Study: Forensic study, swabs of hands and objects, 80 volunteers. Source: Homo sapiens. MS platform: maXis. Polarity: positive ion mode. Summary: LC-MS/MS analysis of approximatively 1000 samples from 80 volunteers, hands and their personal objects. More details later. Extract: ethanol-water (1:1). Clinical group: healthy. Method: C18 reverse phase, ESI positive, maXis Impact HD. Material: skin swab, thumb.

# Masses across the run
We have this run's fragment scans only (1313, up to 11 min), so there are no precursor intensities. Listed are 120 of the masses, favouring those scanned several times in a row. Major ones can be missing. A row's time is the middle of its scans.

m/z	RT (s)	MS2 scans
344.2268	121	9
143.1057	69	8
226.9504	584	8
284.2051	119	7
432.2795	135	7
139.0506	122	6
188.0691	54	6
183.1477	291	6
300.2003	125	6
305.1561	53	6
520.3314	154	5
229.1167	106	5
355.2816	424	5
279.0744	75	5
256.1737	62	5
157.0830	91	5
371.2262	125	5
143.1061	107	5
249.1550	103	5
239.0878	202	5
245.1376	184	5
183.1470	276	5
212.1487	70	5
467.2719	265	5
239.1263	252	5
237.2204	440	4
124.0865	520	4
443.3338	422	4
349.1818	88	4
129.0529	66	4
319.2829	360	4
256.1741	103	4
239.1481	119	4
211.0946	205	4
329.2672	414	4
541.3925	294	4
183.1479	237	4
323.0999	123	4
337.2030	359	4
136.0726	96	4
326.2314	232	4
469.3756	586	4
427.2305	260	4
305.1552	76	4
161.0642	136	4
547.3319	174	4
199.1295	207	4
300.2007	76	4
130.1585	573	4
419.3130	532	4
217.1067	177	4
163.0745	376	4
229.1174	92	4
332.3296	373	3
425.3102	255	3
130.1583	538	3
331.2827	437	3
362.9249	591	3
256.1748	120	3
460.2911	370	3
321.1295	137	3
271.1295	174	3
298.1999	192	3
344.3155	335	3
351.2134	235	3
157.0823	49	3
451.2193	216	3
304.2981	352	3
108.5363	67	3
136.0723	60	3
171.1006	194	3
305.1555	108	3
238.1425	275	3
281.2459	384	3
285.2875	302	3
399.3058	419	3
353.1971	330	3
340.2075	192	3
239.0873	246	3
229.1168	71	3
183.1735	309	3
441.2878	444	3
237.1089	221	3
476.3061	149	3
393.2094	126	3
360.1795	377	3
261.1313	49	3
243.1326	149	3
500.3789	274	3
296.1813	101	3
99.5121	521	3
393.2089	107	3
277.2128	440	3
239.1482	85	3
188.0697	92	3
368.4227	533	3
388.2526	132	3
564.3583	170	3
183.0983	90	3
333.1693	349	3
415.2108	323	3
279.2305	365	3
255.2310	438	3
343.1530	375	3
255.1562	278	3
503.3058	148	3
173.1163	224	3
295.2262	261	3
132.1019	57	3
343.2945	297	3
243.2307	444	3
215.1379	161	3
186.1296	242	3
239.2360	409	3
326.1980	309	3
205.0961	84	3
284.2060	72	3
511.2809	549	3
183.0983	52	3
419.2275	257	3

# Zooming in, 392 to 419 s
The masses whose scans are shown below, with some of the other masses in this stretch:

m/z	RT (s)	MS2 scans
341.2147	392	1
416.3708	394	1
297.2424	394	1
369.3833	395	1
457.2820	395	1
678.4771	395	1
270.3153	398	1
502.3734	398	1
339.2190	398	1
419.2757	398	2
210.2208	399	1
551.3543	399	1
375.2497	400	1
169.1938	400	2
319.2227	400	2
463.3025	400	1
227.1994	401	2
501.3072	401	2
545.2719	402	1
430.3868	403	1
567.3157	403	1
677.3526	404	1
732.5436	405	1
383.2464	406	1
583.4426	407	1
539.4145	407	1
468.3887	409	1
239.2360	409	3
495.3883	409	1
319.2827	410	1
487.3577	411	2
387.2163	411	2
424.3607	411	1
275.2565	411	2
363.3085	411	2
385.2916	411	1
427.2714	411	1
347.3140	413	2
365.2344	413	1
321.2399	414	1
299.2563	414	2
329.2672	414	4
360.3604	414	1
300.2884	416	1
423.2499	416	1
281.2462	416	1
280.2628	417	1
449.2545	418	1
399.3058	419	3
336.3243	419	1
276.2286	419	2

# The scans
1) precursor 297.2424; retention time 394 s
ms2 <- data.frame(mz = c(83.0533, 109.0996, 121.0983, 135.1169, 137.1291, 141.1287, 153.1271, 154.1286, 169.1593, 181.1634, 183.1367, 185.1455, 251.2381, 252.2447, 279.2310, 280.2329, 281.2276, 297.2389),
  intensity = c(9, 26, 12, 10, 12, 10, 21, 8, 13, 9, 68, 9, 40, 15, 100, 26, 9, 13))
C18H33O3+; most likely C18H32O3 as [M+H]+. No structure assigned.
Peak assignments:
  297.2389 precursor
  279.2310 C18H31O2+ loss of H2O
  183.1367 C11H19O2+ loss of C7H14O
  169.1593 C11H21O+ loss of C7H12O2
  153.1271 C10H17O+ loss of C8H16O2
  135.1169 C10H15+ loss of C8H18O3

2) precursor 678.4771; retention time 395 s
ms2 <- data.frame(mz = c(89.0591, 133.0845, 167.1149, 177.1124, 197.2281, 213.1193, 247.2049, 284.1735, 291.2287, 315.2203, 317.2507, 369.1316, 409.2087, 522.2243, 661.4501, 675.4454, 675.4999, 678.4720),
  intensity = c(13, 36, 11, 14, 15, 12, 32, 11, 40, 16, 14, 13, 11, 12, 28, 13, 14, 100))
Ion formula probably C35H68NO11+.

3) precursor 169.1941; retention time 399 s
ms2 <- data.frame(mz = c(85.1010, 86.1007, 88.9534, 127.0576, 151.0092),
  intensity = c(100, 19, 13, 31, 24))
Composition C12H25+; not identified further.
Peak assignments:
  85.1010 C6H13+ loss of C6H12

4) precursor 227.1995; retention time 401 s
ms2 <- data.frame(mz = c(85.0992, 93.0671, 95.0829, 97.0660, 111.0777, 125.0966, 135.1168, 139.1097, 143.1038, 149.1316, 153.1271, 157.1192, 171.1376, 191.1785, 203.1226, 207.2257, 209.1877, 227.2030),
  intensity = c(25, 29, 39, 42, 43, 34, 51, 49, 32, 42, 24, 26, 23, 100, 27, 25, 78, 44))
Composition C14H27O2+; not identified further. Some main peaks are unassigned, so the spectrum may be mixed.

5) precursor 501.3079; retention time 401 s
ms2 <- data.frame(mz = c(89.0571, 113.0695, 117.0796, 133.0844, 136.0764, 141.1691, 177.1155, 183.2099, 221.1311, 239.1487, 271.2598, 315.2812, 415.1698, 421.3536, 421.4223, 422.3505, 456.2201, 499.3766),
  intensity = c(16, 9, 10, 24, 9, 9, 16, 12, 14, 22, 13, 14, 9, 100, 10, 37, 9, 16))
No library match. Formula: undetermined. Neutral losses: SO3 to 421.3536. Small ions: 136.0764 C8H10NO+.

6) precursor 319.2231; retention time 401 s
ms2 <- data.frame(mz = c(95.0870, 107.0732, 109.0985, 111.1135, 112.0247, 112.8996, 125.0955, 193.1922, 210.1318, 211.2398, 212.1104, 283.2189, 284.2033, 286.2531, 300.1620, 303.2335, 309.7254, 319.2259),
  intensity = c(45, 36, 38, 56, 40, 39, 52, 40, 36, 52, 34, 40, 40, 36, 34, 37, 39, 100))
Composition C18H32NaO3+; not identified further. This ion alone may not settle the call. Some main peaks are unassigned, so the spectrum may be mixed.

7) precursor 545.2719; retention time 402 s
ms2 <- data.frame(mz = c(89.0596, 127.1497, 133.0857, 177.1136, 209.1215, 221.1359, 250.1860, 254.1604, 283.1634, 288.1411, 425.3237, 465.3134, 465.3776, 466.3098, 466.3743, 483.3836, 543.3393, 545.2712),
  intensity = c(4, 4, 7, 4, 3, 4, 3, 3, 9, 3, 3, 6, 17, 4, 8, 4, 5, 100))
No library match. Formula: undetermined. Neutral losses: SO3 to 465.3134. Small ions: 89.0596 C4H9O2+. Possible markers: 89.0596 (polyethylene glycol unit).

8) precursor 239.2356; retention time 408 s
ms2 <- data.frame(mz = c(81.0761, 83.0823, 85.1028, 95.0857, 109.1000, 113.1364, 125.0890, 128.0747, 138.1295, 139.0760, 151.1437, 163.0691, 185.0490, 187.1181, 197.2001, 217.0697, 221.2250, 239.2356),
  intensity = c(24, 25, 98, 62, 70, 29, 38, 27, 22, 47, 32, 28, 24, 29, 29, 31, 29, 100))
C16H31O+; most likely C16H30O as [M+H]+. No structure assigned. Some main peaks are unassigned, so the spectrum may be mixed.

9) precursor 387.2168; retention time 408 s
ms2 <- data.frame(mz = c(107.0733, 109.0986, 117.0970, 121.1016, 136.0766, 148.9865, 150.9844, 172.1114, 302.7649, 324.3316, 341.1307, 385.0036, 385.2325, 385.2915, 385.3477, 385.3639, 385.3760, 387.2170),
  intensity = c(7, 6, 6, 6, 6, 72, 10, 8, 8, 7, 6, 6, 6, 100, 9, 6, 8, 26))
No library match. Formula: undetermined. Small ions: 172.1114 C12H14N+, 121.1016 C9H13+.

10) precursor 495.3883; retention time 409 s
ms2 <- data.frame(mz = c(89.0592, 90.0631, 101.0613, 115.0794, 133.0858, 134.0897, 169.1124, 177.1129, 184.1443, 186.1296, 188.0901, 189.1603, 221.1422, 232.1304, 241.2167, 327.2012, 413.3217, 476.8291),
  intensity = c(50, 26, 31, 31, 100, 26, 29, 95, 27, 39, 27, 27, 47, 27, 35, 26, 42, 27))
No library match. Formula: undetermined. Small ions: 89.0592 C4H9O2+. Possible markers: 89.0592 (polyethylene glycol unit).

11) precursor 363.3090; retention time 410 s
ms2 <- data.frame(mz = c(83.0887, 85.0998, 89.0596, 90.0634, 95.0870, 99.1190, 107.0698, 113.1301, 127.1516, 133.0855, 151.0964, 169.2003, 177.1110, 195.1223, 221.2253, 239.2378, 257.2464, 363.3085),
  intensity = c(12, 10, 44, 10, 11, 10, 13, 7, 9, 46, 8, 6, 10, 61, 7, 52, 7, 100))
Tentatively 3,6,9,12-Tetraoxatetracosan-1-ol, CCCCCCCCCCCCOCCOCCOCCOCCO or a related isomer (C20H42O5, [M+H]+). Class: Organooxygen compounds.
Peak assignments:
  363.3085 precursor
  257.2464 C16H33O2+ loss of C4H10O3
  195.1223 C8H19O5+ loss of C12H24
  151.0964 C6H15O4+
  107.0698 C4H11O3+
  85.0998 C6H13+
Candidates for C20H42O5 [M+H]+, with the chance of each:
  3,6,9,12-Tetraoxatetracosan-1-ol, CCCCCCCCCCCCOCCOCCOCCOCCO, p=0.21
  2-[2-[2-[2-(3-ethyldecoxy)ethoxy]ethoxy]ethoxy]ethanol, CCCCCCCC(CC)CCOCCOCCOCCOCCO, p=0.04
  2-[2-[2-[2-(4-methylundecoxy)ethoxy]ethoxy]ethoxy]ethanol, CCCCCCCC(C)CCCOCCOCCOCCOCCO, p=0.03
  other, p=0.72

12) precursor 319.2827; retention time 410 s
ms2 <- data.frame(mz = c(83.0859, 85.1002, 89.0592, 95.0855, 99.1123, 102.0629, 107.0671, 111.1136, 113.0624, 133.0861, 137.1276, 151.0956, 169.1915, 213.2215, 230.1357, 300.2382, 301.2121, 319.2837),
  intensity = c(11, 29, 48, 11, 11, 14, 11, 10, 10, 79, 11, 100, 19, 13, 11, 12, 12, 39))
C18H39O4+; most likely C18H38O4 as [M+H]+. No structure assigned. Class: Organooxygen compounds.
Peak assignments:
  319.2837 precursor
  213.2215 C14H29O+ loss of C4H10O3
  151.0956 C6H15O4+ loss of C12H24
  95.0855 C7H11+
  85.1002 C6H13+
  83.0859 C6H11+
Candidates for C18H38O4 [M+H]+, with the chance of each:
  Triethylene Glycol Monododecyl Ether, CCCCCCCCCCCCOCCOCCOCCO, p=0.13
  other, p=0.87

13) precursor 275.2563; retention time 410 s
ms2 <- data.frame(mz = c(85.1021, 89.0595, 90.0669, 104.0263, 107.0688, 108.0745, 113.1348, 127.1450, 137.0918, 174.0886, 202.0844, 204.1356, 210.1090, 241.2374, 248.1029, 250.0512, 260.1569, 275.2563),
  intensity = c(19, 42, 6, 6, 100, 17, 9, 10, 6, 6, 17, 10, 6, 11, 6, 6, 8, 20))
C16H35O3+; most likely C16H34O3 as [M+H]+. No structure assigned. A better scan would help confirm this.
Peak assignments:
  275.2563 precursor
  107.0688 C4H11O3+ loss of C12H24
  85.1021 C6H13+ loss of C10H22O3
Candidates for C16H34O3 [M+H]+, with the chance of each:
  2-(2-dodecoxyethoxy)ethanol, CCCCCCCCCCCCOCCOCCO, p=0.31
  other, p=0.69

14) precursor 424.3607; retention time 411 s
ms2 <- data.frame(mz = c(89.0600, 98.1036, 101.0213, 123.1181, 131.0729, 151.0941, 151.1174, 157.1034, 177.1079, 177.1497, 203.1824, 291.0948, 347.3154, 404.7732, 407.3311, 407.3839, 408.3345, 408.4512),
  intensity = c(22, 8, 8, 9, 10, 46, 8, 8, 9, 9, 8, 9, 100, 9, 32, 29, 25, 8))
Tentatively Laureth-5, CCCCCCCCCCCCOCCOCCOCCOCCOCCO or a related isomer (C22H46O6, [M+NH4]+).

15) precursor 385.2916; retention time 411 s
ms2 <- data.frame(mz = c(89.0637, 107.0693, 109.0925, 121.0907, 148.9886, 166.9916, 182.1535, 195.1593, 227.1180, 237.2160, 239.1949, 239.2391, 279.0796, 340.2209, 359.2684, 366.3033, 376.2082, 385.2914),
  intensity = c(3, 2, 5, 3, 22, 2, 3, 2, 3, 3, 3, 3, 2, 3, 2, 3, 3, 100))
Appears at about the same time as scan 11, and together they fit one molecule, C20H42O5, as [M+H]+ there and [M+Na]+ here. The ion is then C20H42NaO5+.

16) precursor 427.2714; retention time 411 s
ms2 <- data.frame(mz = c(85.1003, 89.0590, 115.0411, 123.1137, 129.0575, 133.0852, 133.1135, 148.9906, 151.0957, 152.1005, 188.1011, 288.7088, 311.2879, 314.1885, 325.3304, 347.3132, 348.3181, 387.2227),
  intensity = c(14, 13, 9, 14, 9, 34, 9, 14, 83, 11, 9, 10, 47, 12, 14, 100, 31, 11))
Tentatively 2-[2-(2-tetradecoxyethoxy)ethoxy]ethyl hydrogen sulfate, CCCCCCCCCCCCCCOCCOCCOCCOS(=O)(=O)O or a related isomer (C20H42O7S, [M+H]+). Class: Organic sulfuric acids and derivatives.
Peak assignments:
  347.3132 C20H43O4+ loss of SO3
  151.0957 C6H15O4+
  148.9906 C4H5O4S+
  133.0852 C6H13O3+
  89.0590 C4H9O2+
  85.1003 C6H13+

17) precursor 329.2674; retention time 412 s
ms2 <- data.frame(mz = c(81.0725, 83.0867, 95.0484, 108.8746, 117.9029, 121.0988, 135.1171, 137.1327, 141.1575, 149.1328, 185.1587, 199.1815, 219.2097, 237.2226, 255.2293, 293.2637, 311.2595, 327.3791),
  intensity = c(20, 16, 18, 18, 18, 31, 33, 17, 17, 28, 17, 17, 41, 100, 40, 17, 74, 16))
Composition C19H37O4+; not identified further.

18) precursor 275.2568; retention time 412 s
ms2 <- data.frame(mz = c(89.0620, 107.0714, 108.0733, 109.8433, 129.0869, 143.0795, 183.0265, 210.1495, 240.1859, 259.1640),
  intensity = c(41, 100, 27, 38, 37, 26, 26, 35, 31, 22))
Ion formula probably C16H35O3+. Some main peaks are unassigned, so the spectrum may be mixed.

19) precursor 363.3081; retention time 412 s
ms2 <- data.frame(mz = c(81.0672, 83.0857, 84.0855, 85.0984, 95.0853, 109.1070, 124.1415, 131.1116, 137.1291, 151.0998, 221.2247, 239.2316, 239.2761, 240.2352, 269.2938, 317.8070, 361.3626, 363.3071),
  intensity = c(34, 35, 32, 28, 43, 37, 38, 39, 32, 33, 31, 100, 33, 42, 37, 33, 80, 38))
Composition C20H43O5+; not identified further. A better scan would help confirm this. Some main peaks are unassigned, so the spectrum may be mixed.

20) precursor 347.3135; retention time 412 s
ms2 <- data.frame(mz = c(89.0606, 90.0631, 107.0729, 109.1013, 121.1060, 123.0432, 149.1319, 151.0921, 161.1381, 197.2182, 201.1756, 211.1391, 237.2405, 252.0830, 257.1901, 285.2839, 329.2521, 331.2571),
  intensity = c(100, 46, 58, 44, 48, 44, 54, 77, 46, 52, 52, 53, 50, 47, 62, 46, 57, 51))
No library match. Formula: undetermined. Small ions: 161.1381 C6H17N4O+, 109.1013 C8H13+, 89.0606 C4H9O2+. Possible markers: 89.0606 (polyethylene glycol unit).

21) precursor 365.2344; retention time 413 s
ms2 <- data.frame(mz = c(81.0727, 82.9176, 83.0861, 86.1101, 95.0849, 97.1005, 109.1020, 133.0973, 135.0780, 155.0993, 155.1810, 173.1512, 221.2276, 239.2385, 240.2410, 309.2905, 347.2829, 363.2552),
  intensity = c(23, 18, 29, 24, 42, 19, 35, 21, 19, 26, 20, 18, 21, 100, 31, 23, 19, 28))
Ion formula probably C18H37O5S+. Some main peaks are unassigned, so the spectrum may be mixed.

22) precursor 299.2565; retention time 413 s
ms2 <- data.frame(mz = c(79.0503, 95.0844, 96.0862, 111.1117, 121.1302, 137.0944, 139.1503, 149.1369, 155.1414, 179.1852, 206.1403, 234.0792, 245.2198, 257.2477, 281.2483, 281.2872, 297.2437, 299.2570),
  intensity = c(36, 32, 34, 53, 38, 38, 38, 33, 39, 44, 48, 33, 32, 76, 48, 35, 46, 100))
Composition C18H35O3+; not identified further. Some main peaks are unassigned, so the spectrum may be mixed.

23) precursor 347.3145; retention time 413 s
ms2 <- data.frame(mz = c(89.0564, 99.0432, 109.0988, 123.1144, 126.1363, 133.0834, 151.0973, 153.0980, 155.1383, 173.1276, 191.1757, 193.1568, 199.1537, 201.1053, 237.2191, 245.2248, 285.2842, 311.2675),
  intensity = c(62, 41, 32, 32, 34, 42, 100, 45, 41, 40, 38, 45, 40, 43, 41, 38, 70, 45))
Ion formula probably C20H43O4+. A better scan would help confirm this. Some main peaks are unassigned, so the spectrum may be mixed.

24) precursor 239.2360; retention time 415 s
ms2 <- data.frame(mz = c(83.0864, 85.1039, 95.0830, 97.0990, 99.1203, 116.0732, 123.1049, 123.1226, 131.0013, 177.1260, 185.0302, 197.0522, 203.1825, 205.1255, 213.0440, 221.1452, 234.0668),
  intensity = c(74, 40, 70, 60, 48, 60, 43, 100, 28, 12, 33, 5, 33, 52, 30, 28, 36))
Ion formula probably C16H31O+. Some main peaks are unassigned, so the spectrum may be mixed.

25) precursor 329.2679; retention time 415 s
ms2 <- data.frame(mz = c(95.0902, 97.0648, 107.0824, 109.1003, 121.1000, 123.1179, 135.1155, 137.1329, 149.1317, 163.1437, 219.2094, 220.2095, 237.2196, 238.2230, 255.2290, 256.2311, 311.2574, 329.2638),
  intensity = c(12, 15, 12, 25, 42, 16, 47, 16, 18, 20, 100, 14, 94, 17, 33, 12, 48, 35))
Composition C19H37O4+; not identified further.
Peak assignments:
  329.2638 precursor
  311.2574 C19H35O3+ loss of H2O
  237.2196 C16H29O+ loss of C3H8O3
  219.2094 C16H27+
  149.1317 C11H17+
  137.1329 C10H17+ loss of C9H20O4
  135.1155 C10H15+
  121.1000 C9H13+
  109.1003 C8H13+
  97.0648 C6H9O+

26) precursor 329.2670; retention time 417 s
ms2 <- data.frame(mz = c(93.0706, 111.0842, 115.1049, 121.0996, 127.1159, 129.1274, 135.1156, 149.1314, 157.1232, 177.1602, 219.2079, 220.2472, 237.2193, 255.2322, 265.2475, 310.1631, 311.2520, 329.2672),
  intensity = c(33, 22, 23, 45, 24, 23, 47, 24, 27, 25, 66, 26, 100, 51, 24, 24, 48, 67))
Probably MG 16:1, C19H36O4, as [M+H]+.

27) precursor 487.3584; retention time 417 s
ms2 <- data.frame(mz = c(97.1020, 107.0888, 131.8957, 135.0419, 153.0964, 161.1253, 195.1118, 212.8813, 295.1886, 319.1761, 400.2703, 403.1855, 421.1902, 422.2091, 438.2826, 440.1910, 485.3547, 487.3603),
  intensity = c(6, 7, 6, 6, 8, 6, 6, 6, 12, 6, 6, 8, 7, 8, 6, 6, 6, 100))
Ion formula probably C25H52NaO7+. This ion alone may not settle the call.

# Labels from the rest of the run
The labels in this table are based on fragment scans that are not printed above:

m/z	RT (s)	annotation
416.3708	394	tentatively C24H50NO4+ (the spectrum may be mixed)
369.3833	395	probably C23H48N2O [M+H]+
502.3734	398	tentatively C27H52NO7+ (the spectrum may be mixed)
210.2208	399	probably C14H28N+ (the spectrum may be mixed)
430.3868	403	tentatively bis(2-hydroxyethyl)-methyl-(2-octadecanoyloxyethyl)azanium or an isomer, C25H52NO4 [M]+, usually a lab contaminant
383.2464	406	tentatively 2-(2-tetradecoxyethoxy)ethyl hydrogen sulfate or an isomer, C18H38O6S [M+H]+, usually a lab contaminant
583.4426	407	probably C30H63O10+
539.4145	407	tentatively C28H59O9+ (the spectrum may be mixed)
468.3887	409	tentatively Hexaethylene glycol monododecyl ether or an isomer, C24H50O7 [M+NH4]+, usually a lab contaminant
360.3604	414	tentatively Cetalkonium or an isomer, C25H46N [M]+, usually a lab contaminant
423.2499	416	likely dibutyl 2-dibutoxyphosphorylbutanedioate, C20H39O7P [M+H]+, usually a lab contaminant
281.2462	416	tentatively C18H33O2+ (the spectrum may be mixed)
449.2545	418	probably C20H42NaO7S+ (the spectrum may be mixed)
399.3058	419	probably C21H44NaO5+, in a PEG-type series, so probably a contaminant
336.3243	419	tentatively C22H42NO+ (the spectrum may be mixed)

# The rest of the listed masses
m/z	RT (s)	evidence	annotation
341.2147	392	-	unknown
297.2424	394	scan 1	probably C18H32O3 [M+H]+
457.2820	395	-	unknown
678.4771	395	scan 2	tentatively C35H68NO11+
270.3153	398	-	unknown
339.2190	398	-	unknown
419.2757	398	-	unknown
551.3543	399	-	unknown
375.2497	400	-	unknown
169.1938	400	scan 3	C12H25+
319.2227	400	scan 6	probably C18H32NaO3+ (the spectrum may be mixed)
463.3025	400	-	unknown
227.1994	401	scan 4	probably C14H27O2+ (the spectrum may be mixed)
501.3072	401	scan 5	unknown
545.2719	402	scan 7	unknown
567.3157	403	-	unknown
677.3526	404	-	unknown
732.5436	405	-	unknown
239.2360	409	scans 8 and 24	probably C16H30O [M+H]+ (the spectrum may be mixed)
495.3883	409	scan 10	unknown
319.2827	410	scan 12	probably C18H38O4 [M+H]+
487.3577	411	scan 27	tentatively C25H52NaO7+, in a PEG-type series, so probably a contaminant
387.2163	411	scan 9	unknown
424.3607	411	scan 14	tentatively Laureth-5 or an isomer, C22H46O6 [M+NH4]+, usually a lab contaminant
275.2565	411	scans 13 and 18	probably C16H34O3 [M+H]+
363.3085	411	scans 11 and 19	tentatively 3,6,9,12-Tetraoxatetracosan-1-ol or an isomer, C20H42O5 [M+H]+, usually a lab contaminant
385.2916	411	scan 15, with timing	probably [M+Na]+ of the molecule that gives 363.3085 (tentatively 3,6,9,12-Tetraoxatetracosan-1-ol or an isomer), usually a lab contaminant
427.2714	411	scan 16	tentatively 2-[2-(2-tetradecoxyethoxy)ethoxy]ethyl hydrogen sulfate or an isomer, C20H42O7S [M+H]+, usually a lab contaminant
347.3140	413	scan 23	tentatively C20H43O4+ (the spectrum may be mixed)
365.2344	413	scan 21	tentatively C18H37O5S+ (the spectrum may be mixed)
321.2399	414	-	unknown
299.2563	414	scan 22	probably C18H35O3+ (the spectrum may be mixed)
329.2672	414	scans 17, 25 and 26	likely MG 16:1, C19H36O4 [M+H]+
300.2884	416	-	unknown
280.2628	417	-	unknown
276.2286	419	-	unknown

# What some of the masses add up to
- At 411 s, 2 masses probably come from one molecule, tentatively 3,6,9,12-Tetraoxatetracosan-1-ol or an isomer (C20H42O5), usually a lab contaminant: 363.3085 [M+H]+ and 385.2916 [M+Na]+.